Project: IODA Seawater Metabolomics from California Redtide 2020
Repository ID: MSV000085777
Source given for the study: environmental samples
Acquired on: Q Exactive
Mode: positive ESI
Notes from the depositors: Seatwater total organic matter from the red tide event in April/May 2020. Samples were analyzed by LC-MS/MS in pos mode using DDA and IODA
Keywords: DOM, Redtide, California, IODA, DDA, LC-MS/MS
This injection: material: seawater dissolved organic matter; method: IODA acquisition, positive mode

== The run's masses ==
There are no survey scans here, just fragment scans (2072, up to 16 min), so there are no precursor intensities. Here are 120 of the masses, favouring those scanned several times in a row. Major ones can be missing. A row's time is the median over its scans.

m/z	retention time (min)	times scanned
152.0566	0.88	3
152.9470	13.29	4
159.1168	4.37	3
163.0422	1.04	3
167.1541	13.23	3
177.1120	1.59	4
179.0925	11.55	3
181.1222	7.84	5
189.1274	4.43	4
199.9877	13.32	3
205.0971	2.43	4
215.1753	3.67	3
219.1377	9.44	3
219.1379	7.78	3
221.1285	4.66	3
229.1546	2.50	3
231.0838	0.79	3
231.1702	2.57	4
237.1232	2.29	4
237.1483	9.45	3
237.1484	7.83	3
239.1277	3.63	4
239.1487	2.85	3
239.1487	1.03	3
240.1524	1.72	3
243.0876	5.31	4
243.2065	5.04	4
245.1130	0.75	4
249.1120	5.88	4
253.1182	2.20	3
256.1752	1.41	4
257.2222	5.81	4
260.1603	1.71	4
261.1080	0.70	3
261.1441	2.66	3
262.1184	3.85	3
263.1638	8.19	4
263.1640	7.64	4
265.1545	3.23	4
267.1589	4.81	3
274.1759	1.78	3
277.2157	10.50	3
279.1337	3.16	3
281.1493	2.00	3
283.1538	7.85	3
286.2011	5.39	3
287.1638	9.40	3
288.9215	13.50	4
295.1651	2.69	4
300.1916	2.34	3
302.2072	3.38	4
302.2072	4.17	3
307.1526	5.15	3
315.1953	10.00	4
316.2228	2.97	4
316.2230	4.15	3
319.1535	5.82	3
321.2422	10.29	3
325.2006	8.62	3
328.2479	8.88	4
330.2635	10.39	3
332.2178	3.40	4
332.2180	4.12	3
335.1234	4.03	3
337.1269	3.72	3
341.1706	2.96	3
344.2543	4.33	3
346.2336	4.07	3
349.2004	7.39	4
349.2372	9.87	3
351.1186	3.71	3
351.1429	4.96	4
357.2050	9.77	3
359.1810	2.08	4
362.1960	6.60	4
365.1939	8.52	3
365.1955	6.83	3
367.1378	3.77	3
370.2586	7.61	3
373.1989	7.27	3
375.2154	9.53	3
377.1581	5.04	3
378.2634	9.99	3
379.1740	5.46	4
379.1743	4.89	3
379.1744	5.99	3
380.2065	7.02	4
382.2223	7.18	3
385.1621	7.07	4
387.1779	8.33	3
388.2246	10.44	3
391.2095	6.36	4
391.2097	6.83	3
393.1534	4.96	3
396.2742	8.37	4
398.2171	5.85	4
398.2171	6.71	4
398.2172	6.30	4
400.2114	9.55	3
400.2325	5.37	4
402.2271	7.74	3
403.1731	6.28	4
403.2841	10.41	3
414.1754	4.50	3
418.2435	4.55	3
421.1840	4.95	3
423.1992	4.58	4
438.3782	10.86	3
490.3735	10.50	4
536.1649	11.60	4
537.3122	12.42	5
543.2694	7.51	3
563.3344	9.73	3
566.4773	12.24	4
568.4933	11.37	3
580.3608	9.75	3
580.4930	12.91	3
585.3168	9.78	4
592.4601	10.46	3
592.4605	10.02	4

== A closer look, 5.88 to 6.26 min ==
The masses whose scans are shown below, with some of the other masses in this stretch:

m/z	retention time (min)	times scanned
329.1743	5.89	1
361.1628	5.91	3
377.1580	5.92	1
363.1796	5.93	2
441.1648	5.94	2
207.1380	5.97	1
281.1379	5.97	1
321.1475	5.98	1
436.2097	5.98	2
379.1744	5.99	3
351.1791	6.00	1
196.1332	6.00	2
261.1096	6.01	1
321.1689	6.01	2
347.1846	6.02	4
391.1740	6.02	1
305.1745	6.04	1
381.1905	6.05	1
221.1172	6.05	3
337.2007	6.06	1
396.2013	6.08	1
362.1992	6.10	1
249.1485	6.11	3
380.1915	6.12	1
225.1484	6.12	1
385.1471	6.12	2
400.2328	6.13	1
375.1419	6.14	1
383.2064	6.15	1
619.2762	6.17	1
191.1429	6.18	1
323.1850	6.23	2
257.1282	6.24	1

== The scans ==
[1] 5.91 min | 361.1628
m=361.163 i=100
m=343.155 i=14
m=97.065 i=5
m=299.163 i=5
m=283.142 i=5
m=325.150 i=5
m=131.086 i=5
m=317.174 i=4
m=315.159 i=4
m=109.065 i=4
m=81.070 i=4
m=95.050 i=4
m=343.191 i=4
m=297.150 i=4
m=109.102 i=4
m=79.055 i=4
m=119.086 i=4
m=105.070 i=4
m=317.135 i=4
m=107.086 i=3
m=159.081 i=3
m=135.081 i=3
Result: Losses from the precursor: CO2 to 317.174, CH2O2 to 315.159. By mass alone: 119.086 C9H11+, 109.102 C8H13+, 109.065 C7H9O+, 107.086 C8H11+, 105.070 C8H9+, 97.065 C6H9O+, 95.050 C6H7O+, 81.070 C6H9+, 79.055 C6H7+.

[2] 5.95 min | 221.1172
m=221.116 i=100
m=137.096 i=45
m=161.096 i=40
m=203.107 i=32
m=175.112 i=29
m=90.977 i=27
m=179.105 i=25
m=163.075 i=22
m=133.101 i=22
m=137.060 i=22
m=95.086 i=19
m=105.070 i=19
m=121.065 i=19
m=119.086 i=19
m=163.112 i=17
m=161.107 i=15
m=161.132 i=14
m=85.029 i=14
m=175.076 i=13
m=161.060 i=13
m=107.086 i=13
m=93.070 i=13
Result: Ion formula C13H17O3+; adduct and structure open. (p = 1.00).
Annotated peaks:
85.029 C4H5O2+
93.070 C7H9+
95.086 C7H11+
105.070 C8H9+
107.086 C8H11+
119.086 C9H11+
121.065 C8H9O+
137.060 C8H9O2+ (loss of C5H8O)
137.096 C9H13O+ (loss of C4H4O2)
161.060 C10H9O2+ (loss of C3H8O)
161.096 C11H13O+ (loss of C2H4O2)
163.075 C10H11O2+ (loss of C3H6O)
163.112 C11H15O+ (loss of C2H2O2)
175.076 C11H11O2+ (loss of C2H6O)
175.112 C12H15O+ (loss of CH2O2)
203.107 C13H15O2+ (loss of H2O)
221.116 C13H17O3+ precursor

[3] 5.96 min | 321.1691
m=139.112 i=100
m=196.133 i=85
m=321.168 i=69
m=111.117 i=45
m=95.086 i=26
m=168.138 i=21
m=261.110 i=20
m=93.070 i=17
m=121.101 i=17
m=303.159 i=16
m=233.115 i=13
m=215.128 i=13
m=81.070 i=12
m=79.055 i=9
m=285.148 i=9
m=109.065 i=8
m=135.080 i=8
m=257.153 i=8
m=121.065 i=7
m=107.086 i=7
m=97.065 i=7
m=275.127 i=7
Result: Losses from the precursor: H2O to 303.159. By mass alone: 168.138 C10H18NO+, 139.112 C9H15O+, 121.065 C8H9O+, 111.117 C8H15+, 109.065 C7H9O+, 107.086 C8H11+, 97.065 C6H9O+, 95.086 C7H11+, 93.070 C7H9+, 81.070 C6H9+, 79.055 C6H7+.

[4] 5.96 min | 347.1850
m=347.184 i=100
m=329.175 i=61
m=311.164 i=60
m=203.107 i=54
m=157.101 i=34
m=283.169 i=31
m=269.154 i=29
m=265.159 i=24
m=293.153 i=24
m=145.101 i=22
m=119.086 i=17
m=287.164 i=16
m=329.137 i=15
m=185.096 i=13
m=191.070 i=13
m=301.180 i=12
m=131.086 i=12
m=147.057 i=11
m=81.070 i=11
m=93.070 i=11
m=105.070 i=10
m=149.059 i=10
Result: Ion formula C20H27O5+; adduct and structure open. (p = 1.00).
Annotated peaks:
81.070 C6H9+
93.070 C7H9+
105.070 C8H9+
119.086 C9H11+
149.059 C9H9O2+
157.101 C12H13+
185.096 C13H13O+
191.070 C11H11O3+
203.107 C13H15O2+
265.159 C19H21O+
269.154 C18H21O2+ (loss of C2H6O3)
283.169 C19H23O2+ (loss of CH2O2 + H2O)
287.164 C18H23O3+ (loss of C2H4O2)
293.153 C20H21O2+ (loss of 3 H2O)
301.180 C19H25O3+ (loss of CH2O2)
311.164 C20H23O3+ (loss of 2 H2O)
329.175 C20H25O4+ (loss of H2O)
347.184 C20H27O5+ precursor

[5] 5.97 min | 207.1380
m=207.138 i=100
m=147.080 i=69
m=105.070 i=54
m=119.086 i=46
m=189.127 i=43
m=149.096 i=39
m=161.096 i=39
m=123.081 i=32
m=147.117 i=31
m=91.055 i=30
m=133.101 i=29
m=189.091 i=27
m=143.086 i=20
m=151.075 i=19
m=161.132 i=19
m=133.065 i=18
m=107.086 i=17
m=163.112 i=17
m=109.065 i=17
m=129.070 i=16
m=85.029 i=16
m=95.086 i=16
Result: Ion formula C13H19O2+; adduct and structure open. (p = 1.00).
Annotated peaks:
85.029 C4H5O2+
91.055 C7H7+
95.086 C7H11+
105.070 C8H9+
107.086 C8H11+
109.065 C7H9O+ (loss of C6H10O)
119.086 C9H11+ (loss of C4H8O2)
129.070 C10H9+
133.065 C9H9O+ (loss of C4H10O)
143.086 C11H11+
147.080 C10H11O+ (loss of C3H8O)
147.117 C11H15+ (loss of C2H4O2)
149.096 C10H13O+ (loss of C3H6O)
151.075 C9H11O2+ (loss of C4H8)
161.096 C11H13O+ (loss of C2H6O)
161.132 C12H17+ (loss of CH2O2)
163.112 C11H15O+ (loss of C2H4O)
189.127 C13H17O+ (loss of H2O)
207.138 C13H19O2+ precursor

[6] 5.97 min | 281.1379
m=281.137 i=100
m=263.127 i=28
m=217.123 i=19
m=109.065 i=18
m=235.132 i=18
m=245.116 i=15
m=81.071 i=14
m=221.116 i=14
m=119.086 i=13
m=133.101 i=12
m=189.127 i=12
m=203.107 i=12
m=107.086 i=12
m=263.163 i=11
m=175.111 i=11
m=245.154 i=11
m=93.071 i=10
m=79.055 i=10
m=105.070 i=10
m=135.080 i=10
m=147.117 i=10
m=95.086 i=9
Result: Level 3: related to the [M+H-H2O]+ ion of Dihydroartemisinin, CC1CCC2C(C)C(O)OC3OC4(C)CCC1C32OO4, with +O -H2 (+13.9793 Da). Ion formula C15H21O5+. The link is tentative.
Annotated peaks:
79.055 C6H7+
81.071 C6H9+
93.071 C7H9+
95.086 C7H11+
105.070 C8H9+
107.086 C8H11+
109.065 C7H9O+
119.086 C9H11+
147.117 C11H15+
175.111 C12H15O+
189.127 C13H17O+ (loss of C2H4O4)
203.107 C13H15O2+ (loss of C2H6O3)
217.123 C14H17O2+ (loss of CH2O2 + H2O)
235.132 C14H19O3+ (loss of CH2O2)
263.127 C15H19O4+ (loss of H2O)
281.137 C15H21O5+ precursor

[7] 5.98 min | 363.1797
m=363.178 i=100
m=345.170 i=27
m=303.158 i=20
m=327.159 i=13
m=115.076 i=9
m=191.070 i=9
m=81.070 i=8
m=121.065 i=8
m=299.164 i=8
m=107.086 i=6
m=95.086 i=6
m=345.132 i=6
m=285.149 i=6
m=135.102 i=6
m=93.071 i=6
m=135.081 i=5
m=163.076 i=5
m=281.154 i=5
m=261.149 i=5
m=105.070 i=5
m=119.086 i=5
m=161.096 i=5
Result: Losses from the precursor: H2O to 345.170, 2 H2O to 327.159, CH2O2 + H2O to 299.164. By mass alone: 135.102 C6H15O3+, 121.065 C8H9O+, 119.086 C9H11+, 115.076 C6H11O2+, 107.086 C8H11+, 105.070 C8H9+, 95.086 C7H11+, 93.071 C7H9+, 81.070 C6H9+.

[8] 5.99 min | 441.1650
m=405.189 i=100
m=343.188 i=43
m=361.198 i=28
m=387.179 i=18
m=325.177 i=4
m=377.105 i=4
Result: Likely formula C20H31ClO7 ([M+Na]+, ion C20H31ClNaO7+). (p = 0.86).
Annotated peaks:
343.188 C19H28NaO4+ (loss of CH3ClO3)
361.198 C19H30NaO5+ (loss of CHClO2)
405.189 C20H30NaO7+ (loss of HCl)

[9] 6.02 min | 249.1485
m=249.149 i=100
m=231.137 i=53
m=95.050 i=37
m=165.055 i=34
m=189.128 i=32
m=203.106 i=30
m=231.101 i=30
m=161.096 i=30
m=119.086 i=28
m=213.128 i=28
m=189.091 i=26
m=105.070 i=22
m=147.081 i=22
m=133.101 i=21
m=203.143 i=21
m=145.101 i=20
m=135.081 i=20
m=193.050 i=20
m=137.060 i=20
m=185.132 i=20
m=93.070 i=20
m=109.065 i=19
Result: Ion formula C15H21O3+; adduct and structure open. (p = 1.00).
Annotated peaks:
93.070 C7H9+
95.050 C6H7O+
105.070 C8H9+
109.065 C7H9O+
119.086 C9H11+
137.060 C8H9O2+
147.081 C10H11O+
161.096 C11H13O+ (loss of C4H8O2)
165.055 C9H9O3+ (loss of C6H12)
185.132 C14H17+ (loss of CH2O2 + H2O)
189.091 C12H13O2+ (loss of C3H8O)
189.128 C13H17O+ (loss of C2H4O2)
203.106 C13H15O2+ (loss of C2H6O)
203.143 C14H19O+ (loss of CH2O2)
213.128 C15H17O+ (loss of 2 H2O)
249.149 C15H21O3+ precursor

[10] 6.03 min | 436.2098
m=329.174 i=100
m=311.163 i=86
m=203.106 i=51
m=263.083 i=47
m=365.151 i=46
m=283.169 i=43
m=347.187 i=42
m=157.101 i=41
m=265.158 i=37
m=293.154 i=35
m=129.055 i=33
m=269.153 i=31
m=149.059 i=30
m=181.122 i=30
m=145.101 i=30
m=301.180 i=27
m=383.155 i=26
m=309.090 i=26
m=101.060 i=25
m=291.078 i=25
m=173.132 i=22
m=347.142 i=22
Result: Comes out with scan 8, and together they fit one molecule, C20H31ClO7, as [M+Na]+ there and [M+NH4]+ here. Going by this scan only: Reads as calcium adduct ion (CaC17H36N2O8+). (p = 0.63)

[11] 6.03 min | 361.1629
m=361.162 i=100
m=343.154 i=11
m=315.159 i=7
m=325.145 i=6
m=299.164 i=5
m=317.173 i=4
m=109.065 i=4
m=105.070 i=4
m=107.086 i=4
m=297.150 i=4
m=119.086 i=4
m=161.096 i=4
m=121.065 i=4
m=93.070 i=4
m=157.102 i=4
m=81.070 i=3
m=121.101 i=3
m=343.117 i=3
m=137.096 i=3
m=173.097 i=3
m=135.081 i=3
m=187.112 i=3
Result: Losses from the precursor: CO2 to 317.173, CH2O2 to 315.159. Candidate ion formulas, none certain: C20H25O6+ 0.86. The first would be C20H24O6 as [M+H]+. Under C20H25O6+: peaks explained: 343.154 C20H23O5+, 325.145 C20H21O4+, 315.159 C19H23O4+, 299.164 C19H23O3+, 187.112 C13H15O+, 173.097 C12H13O+, 161.096 C11H13O+, 157.102 C12H13+, 137.096 C9H13O+, 121.065 C8H9O+, 119.086 C9H11+, 109.065 C7H9O+, 107.086 C8H11+, 105.070 C8H9+, 93.070 C7H9+, 81.070 C6H9+.

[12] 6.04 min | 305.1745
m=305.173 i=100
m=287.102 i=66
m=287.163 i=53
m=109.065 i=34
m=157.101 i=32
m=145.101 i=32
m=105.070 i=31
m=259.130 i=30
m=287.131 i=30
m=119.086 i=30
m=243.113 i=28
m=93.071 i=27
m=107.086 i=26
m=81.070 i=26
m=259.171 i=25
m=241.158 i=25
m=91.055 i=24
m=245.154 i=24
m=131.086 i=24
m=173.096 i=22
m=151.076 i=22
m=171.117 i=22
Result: Ion formula C18H25O4+; adduct and structure open. (p = 0.99).
Annotated peaks:
81.070 C6H9+
91.055 C7H7+
93.071 C7H9+
105.070 C8H9+
107.086 C8H11+
109.065 C7H9O+
119.086 C9H11+
151.076 C9H11O2+
157.101 C12H13+
171.117 C13H15+
173.096 C12H13O+
245.154 C16H21O2+ (loss of C2H4O2)
287.163 C18H23O3+ (loss of H2O)
305.173 C18H25O4+ precursor

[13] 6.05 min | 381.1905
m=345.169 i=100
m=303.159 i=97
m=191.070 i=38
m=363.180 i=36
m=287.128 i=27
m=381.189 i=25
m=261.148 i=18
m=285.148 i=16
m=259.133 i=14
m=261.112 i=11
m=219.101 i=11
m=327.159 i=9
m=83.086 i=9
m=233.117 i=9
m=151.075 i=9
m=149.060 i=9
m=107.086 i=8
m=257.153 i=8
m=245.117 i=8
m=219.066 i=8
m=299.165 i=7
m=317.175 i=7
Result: Likely formula C20H28O7 ([M+H]+, ion C20H29O7+). (p = 0.97).
Annotated peaks:
83.086 C6H11+
107.086 C8H11+
149.060 C9H9O2+
151.075 C9H11O2+
191.070 C11H11O3+
219.066 C12H11O4+
219.101 C13H15O3+
233.117 C14H17O3+
245.117 C15H17O3+
259.133 C16H19O3+
261.112 C15H17O4+
261.148 C16H21O3+
287.128 C17H19O4+
299.165 C19H23O3+
303.159 C18H23O4+ (loss of C2H6O3)
317.175 C19H25O4+ (loss of CH2O2 + H2O)
327.159 C20H23O4+ (loss of 3 H2O)
345.169 C20H25O5+ (loss of 2 H2O)
363.180 C20H27O6+ (loss of H2O)
381.189 C20H29O7+ precursor

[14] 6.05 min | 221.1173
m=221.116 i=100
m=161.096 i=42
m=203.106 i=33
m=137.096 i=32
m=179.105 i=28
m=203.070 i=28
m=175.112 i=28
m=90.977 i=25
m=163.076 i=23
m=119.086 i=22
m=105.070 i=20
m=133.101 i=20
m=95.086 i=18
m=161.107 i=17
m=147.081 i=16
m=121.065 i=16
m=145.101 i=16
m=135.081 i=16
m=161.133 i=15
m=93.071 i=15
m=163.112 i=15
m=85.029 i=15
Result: Ion formula C13H17O3+; adduct and structure open. (p = 1.00).
Annotated peaks:
85.029 C4H5O2+
93.071 C7H9+
95.086 C7H11+
105.070 C8H9+
119.086 C9H11+
121.065 C8H9O+
137.096 C9H13O+ (loss of C4H4O2)
147.081 C10H11O+ (loss of C3H6O2)
161.096 C11H13O+ (loss of C2H4O2)
163.076 C10H11O2+ (loss of C3H6O)
163.112 C11H15O+ (loss of C2H2O2)
175.112 C12H15O+ (loss of CH2O2)
203.106 C13H15O2+ (loss of H2O)
221.116 C13H17O3+ precursor

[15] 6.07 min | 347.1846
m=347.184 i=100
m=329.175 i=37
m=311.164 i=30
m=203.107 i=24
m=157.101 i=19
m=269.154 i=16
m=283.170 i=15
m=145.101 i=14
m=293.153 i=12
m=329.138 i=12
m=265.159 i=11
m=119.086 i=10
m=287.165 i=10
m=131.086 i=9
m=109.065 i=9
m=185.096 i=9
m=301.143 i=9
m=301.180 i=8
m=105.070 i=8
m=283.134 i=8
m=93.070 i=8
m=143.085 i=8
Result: Ion formula C20H27O5+; adduct and structure open. (p = 1.00).
Annotated peaks:
93.070 C7H9+
105.070 C8H9+
109.065 C7H9O+
119.086 C9H11+
143.085 C11H11+
157.101 C12H13+
185.096 C13H13O+
203.107 C13H15O2+
265.159 C19H21O+
269.154 C18H21O2+ (loss of C2H6O3)
283.134 C18H19O3+
283.170 C19H23O2+ (loss of CH2O2 + H2O)
287.165 C18H23O3+ (loss of C2H4O2)
293.153 C20H21O2+ (loss of 3 H2O)
301.143 C18H21O4+ (loss of C2H6O)
301.180 C19H25O3+ (loss of CH2O2)
311.164 C20H23O3+ (loss of 2 H2O)
329.175 C20H25O4+ (loss of H2O)
347.184 C20H27O5+ precursor

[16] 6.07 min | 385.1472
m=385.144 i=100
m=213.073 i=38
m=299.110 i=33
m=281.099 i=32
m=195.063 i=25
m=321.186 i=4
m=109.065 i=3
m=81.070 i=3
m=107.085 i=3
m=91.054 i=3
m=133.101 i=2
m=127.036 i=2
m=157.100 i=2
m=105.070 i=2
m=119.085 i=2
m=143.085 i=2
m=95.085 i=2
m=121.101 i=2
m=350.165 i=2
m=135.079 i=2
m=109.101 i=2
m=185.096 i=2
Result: By mass alone: 119.085 C9H11+, 109.065 C7H9O+, 107.085 C8H11+, 105.070 C8H9+, 95.085 C7H11+, 91.054 C7H7+, 81.070 C6H9+. Candidate ion formulas, none certain: C16H26NaO9+ 0.11.

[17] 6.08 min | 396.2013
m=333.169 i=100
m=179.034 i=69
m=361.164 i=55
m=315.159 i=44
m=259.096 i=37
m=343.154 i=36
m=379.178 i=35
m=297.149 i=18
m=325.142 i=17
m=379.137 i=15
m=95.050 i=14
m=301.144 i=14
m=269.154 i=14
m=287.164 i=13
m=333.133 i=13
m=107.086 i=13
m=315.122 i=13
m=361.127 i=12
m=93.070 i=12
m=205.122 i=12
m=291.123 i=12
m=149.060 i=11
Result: Likely formula C20H26O7 ([M+NH4]+, ion C20H30NO7+). (p = 0.89).
Annotated peaks:
93.070 C7H9+
95.050 C6H7O+
107.086 C8H11+
149.060 C9H9O2+
179.034 C9H7O4+
205.122 C13H17O2+
269.154 C18H21O2+
287.164 C18H23O3+
291.123 C16H19O5+
297.149 C19H21O3+
301.144 C18H21O4+
315.159 C19H23O4+
333.133 C18H21O6+
333.169 C19H25O5+ (loss of CH5NO2)
343.154 C20H23O5+ (loss of 2 H2O + NH3)
361.164 C20H25O6+ (loss of H2O + NH3)

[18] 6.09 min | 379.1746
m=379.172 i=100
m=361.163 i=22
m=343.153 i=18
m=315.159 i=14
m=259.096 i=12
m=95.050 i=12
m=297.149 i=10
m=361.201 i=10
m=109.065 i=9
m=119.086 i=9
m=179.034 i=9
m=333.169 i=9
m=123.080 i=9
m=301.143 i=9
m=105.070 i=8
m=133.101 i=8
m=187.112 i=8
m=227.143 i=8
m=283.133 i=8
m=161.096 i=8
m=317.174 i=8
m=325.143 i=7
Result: Losses from the precursor: 2 H2O to 343.153, CH2O2 to 333.169, 3 H2O to 325.143, CH2O2 + H2O to 315.159. By mass alone: 119.086 C9H11+, 109.065 C7H9O+, 105.070 C8H9+, 95.050 C6H7O+.

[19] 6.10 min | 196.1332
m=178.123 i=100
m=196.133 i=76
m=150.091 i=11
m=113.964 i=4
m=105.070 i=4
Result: Ion formula C11H18NO2+; adduct and structure open. (p = 1.00).
Annotated peaks:
105.070 C8H9+ (loss of C3H9NO2)
150.091 C9H12NO+ (loss of C2H6O)
178.123 C11H16NO+ (loss of H2O)
196.133 C11H18NO2+ precursor

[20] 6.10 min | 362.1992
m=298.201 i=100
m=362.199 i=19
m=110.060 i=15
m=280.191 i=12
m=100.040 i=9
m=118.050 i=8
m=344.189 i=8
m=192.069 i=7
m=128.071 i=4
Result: Ion C17H32NO5S+; neutral C17H31NO5S, RDBE 3; structure open.
Annotated peaks:
100.040 C4H6NO2+
110.060 C6H8NO+
118.050 C4H8NO3+
128.071 C6H10NO2+
192.069 C7H14NO3S+
280.191 C16H26NO3+
298.201 C16H28NO4+ (loss of CH4OS)
344.189 C17H30NO4S+ (loss of H2O)
362.199 C17H32NO5S+ precursor

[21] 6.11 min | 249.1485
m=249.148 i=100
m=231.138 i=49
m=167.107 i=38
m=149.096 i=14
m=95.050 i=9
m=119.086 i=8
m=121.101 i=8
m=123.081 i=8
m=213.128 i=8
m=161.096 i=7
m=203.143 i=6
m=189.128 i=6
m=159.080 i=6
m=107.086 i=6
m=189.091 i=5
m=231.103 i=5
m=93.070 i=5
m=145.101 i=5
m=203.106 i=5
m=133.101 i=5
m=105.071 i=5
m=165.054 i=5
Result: Likely formula C15H20O3 ([M+H]+, ion C15H21O3+). (p = 0.80).
Annotated peaks:
93.070 C7H9+
95.050 C6H7O+
105.071 C8H9+
107.086 C8H11+
119.086 C9H11+
149.096 C10H13O+
159.080 C11H11O+ (loss of C4H10O2)
161.096 C11H13O+ (loss of C4H8O2)
165.054 C9H9O3+ (loss of C6H12)
167.107 C10H15O2+ (loss of C5H6O)
189.091 C12H13O2+ (loss of C3H8O)
189.128 C13H17O+ (loss of C2H4O2)
203.106 C13H15O2+ (loss of C2H6O)
203.143 C14H19O+ (loss of CH2O2)
213.128 C15H17O+ (loss of 2 H2O)
231.138 C15H19O2+ (loss of H2O)
249.148 C15H21O3+ precursor

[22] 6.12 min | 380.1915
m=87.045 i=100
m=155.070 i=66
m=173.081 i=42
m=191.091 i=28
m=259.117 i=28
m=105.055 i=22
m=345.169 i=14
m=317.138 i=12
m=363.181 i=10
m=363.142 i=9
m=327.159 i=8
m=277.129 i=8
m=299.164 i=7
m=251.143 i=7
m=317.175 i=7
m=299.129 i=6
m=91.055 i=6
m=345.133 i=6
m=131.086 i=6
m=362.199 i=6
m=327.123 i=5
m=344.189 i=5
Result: Tentatively CC(O)CC(=O)OC(C)CC(=O)OC(C)CC(=O)OC(C)CC(=O)O (C16H26O9, [M+NH4]+). (p = 0.68). Class: Carboxylic acids and derivatives.
Annotated peaks:
87.045 C4H7O2+
91.055 C7H7+
105.055 C4H9O3+
155.070 C8H11O3+
173.081 C8H13O4+
191.091 C8H15O5+
259.117 C12H19O6+
277.129 C12H21O7+
Structure candidates for C16H26O9 [M+NH4]+, most likely first:
CC(O)CC(=O)OC(C)CC(=O)OC(C)CC(=O)OC(C)CC(=O)O, p=0.68
none of these, p=0.32

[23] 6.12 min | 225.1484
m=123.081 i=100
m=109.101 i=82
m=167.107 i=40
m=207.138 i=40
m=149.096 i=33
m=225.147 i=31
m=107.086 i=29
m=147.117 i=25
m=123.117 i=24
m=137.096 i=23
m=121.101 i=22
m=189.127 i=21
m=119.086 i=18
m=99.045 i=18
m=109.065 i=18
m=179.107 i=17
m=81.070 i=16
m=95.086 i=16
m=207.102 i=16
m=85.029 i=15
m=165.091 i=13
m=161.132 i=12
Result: Likely formula C13H20O3 ([M+H]+, ion C13H21O3+). (p = 0.85).
Annotated peaks:
81.070 C6H9+
85.029 C4H5O2+
95.086 C7H11+
99.045 C5H7O2+
107.086 C8H11+
109.065 C7H9O+
109.101 C8H13+
119.086 C9H11+
123.117 C9H15+
137.096 C9H13O+ (loss of C4H8O2)
147.117 C11H15+ (loss of C2H6O3)
149.096 C10H13O+ (loss of C3H8O2)
161.132 C12H17+ (loss of CH2O2 + H2O)
165.091 C10H13O2+ (loss of C3H8O)
167.107 C10H15O2+ (loss of C3H6O)
179.107 C11H15O2+ (loss of C2H6O)
189.127 C13H17O+ (loss of 2 H2O)
207.138 C13H19O2+ (loss of H2O)
225.147 C13H21O3+ precursor

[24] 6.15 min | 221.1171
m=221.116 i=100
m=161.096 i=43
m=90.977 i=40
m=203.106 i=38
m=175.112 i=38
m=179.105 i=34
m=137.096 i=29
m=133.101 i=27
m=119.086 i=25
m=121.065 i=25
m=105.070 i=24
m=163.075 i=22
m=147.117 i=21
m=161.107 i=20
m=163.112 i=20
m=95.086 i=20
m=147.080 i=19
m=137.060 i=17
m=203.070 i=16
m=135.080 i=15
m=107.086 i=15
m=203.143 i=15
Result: Ion formula C13H17O3+; adduct and structure open. (p = 1.00).
Annotated peaks:
95.086 C7H11+
105.070 C8H9+
107.086 C8H11+
119.086 C9H11+
121.065 C8H9O+
137.060 C8H9O2+ (loss of C5H8O)
137.096 C9H13O+ (loss of C4H4O2)
147.080 C10H11O+ (loss of C3H6O2)
147.117 C11H15+ (loss of C2H2O3)
161.096 C11H13O+ (loss of C2H4O2)
163.075 C10H11O2+ (loss of C3H6O)
163.112 C11H15O+ (loss of C2H2O2)
175.112 C12H15O+ (loss of CH2O2)
203.106 C13H15O2+ (loss of H2O)
221.116 C13H17O3+ precursor

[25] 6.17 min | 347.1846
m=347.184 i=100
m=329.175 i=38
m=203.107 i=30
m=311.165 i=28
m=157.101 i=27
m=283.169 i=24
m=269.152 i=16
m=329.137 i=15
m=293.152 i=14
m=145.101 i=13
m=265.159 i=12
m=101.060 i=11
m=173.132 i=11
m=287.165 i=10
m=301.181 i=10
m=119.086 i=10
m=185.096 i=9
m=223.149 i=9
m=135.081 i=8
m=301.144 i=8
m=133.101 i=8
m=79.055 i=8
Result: Ion formula C20H27O5+; adduct and structure open. (p = 1.00).
Annotated peaks:
79.055 C6H7+
101.060 C5H9O2+
119.086 C9H11+
157.101 C12H13+
173.132 C13H17+
185.096 C13H13O+
203.107 C13H15O2+
223.149 C17H19+
265.159 C19H21O+
283.169 C19H23O2+ (loss of CH2O2 + H2O)
287.165 C18H23O3+ (loss of C2H4O2)
301.144 C18H21O4+ (loss of C2H6O)
301.181 C19H25O3+ (loss of CH2O2)
311.165 C20H23O3+ (loss of 2 H2O)
329.175 C20H25O4+ (loss of H2O)
347.184 C20H27O5+ precursor

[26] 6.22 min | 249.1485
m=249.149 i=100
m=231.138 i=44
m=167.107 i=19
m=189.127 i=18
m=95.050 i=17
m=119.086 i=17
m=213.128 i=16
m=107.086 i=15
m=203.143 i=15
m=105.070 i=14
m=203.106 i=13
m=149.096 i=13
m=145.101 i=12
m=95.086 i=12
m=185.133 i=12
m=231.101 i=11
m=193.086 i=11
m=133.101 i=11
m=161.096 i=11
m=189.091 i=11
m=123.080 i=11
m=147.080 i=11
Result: Ion formula C15H21O3+; adduct and structure open. (p = 1.00). Class: Prenol lipids.
Annotated peaks:
95.050 C6H7O+
95.086 C7H11+
105.070 C8H9+
107.086 C8H11+
119.086 C9H11+
147.080 C10H11O+
149.096 C10H13O+
161.096 C11H13O+ (loss of C4H8O2)
167.107 C10H15O2+ (loss of C5H6O)
185.133 C14H17+ (loss of CH2O2 + H2O)
189.091 C12H13O2+ (loss of C3H8O)
189.127 C13H17O+ (loss of C2H4O2)
193.086 C11H13O3+ (loss of C4H8)
203.106 C13H15O2+ (loss of C2H6O)
203.143 C14H19O+ (loss of CH2O2)
213.128 C15H17O+ (loss of 2 H2O)
231.138 C15H19O2+ (loss of H2O)
249.149 C15H21O3+ precursor

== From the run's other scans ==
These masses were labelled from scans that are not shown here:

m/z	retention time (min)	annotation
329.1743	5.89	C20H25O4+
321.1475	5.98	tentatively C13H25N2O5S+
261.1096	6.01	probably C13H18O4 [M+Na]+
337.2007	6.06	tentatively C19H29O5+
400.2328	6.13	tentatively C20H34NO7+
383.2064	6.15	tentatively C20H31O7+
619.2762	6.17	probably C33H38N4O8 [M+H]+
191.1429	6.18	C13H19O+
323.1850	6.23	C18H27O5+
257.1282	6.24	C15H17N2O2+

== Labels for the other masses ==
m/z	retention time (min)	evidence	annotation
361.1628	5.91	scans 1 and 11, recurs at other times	unknown (perhaps background, or a peak's tail)
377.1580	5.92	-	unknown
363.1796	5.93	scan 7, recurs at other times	unknown (perhaps background, or a peak's tail)
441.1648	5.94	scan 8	probably C20H31ClO7 [M+Na]+
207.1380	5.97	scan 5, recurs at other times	C13H19O2+ (perhaps background, or a peak's tail)
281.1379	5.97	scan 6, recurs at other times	C15H21O5+ (perhaps background, or a peak's tail)
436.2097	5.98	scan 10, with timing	probably [M+NH4]+ of the molecule that gives 441.1648 (C20H31ClO7)
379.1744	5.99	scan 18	unknown
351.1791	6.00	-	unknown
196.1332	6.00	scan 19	C11H18NO2+
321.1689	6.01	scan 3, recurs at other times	unknown (perhaps background, or a peak's tail)
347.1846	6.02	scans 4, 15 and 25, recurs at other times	C20H27O5+ (perhaps background, or a peak's tail)
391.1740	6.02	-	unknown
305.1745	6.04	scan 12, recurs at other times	C18H25O4+ (perhaps background, or a peak's tail)
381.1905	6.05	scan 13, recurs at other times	probably C20H28O7 [M+H]+ (perhaps background, or a peak's tail)
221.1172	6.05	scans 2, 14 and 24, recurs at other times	C13H17O3+ (perhaps background, or a peak's tail)
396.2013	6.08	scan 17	probably C20H26O7 [M+NH4]+
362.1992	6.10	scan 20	C17H32NO5S+
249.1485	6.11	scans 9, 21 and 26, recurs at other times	probably C15H20O3 [M+H]+ (perhaps background, or a peak's tail)
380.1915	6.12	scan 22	tentatively CC(O)CC(=O)OC(C)CC(=O)OC(C)CC(=O)OC(C)CC(=O)O, C16H26O9 [M+NH4]+
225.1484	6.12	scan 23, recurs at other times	probably C13H20O3 [M+H]+ (perhaps background, or a peak's tail)
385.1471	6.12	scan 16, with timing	probably [M+Na]+ of the molecule that gives 380.1915 (C16H26O9)
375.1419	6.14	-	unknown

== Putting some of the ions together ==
- At 5.94 min, 2 masses probably come from one molecule, C20H31ClO7: 441.1648 [M+Na]+ and 436.2097 [M+NH4]+.
- At 6.12 min, 2 masses probably come from one molecule, tentatively CC(O)CC(=O)OC(C)CC(=O)OC(C)CC(=O)OC(C)CC(=O)O (C16H26O9): 380.1915 [M+NH4]+ and 385.1471 [M+Na]+.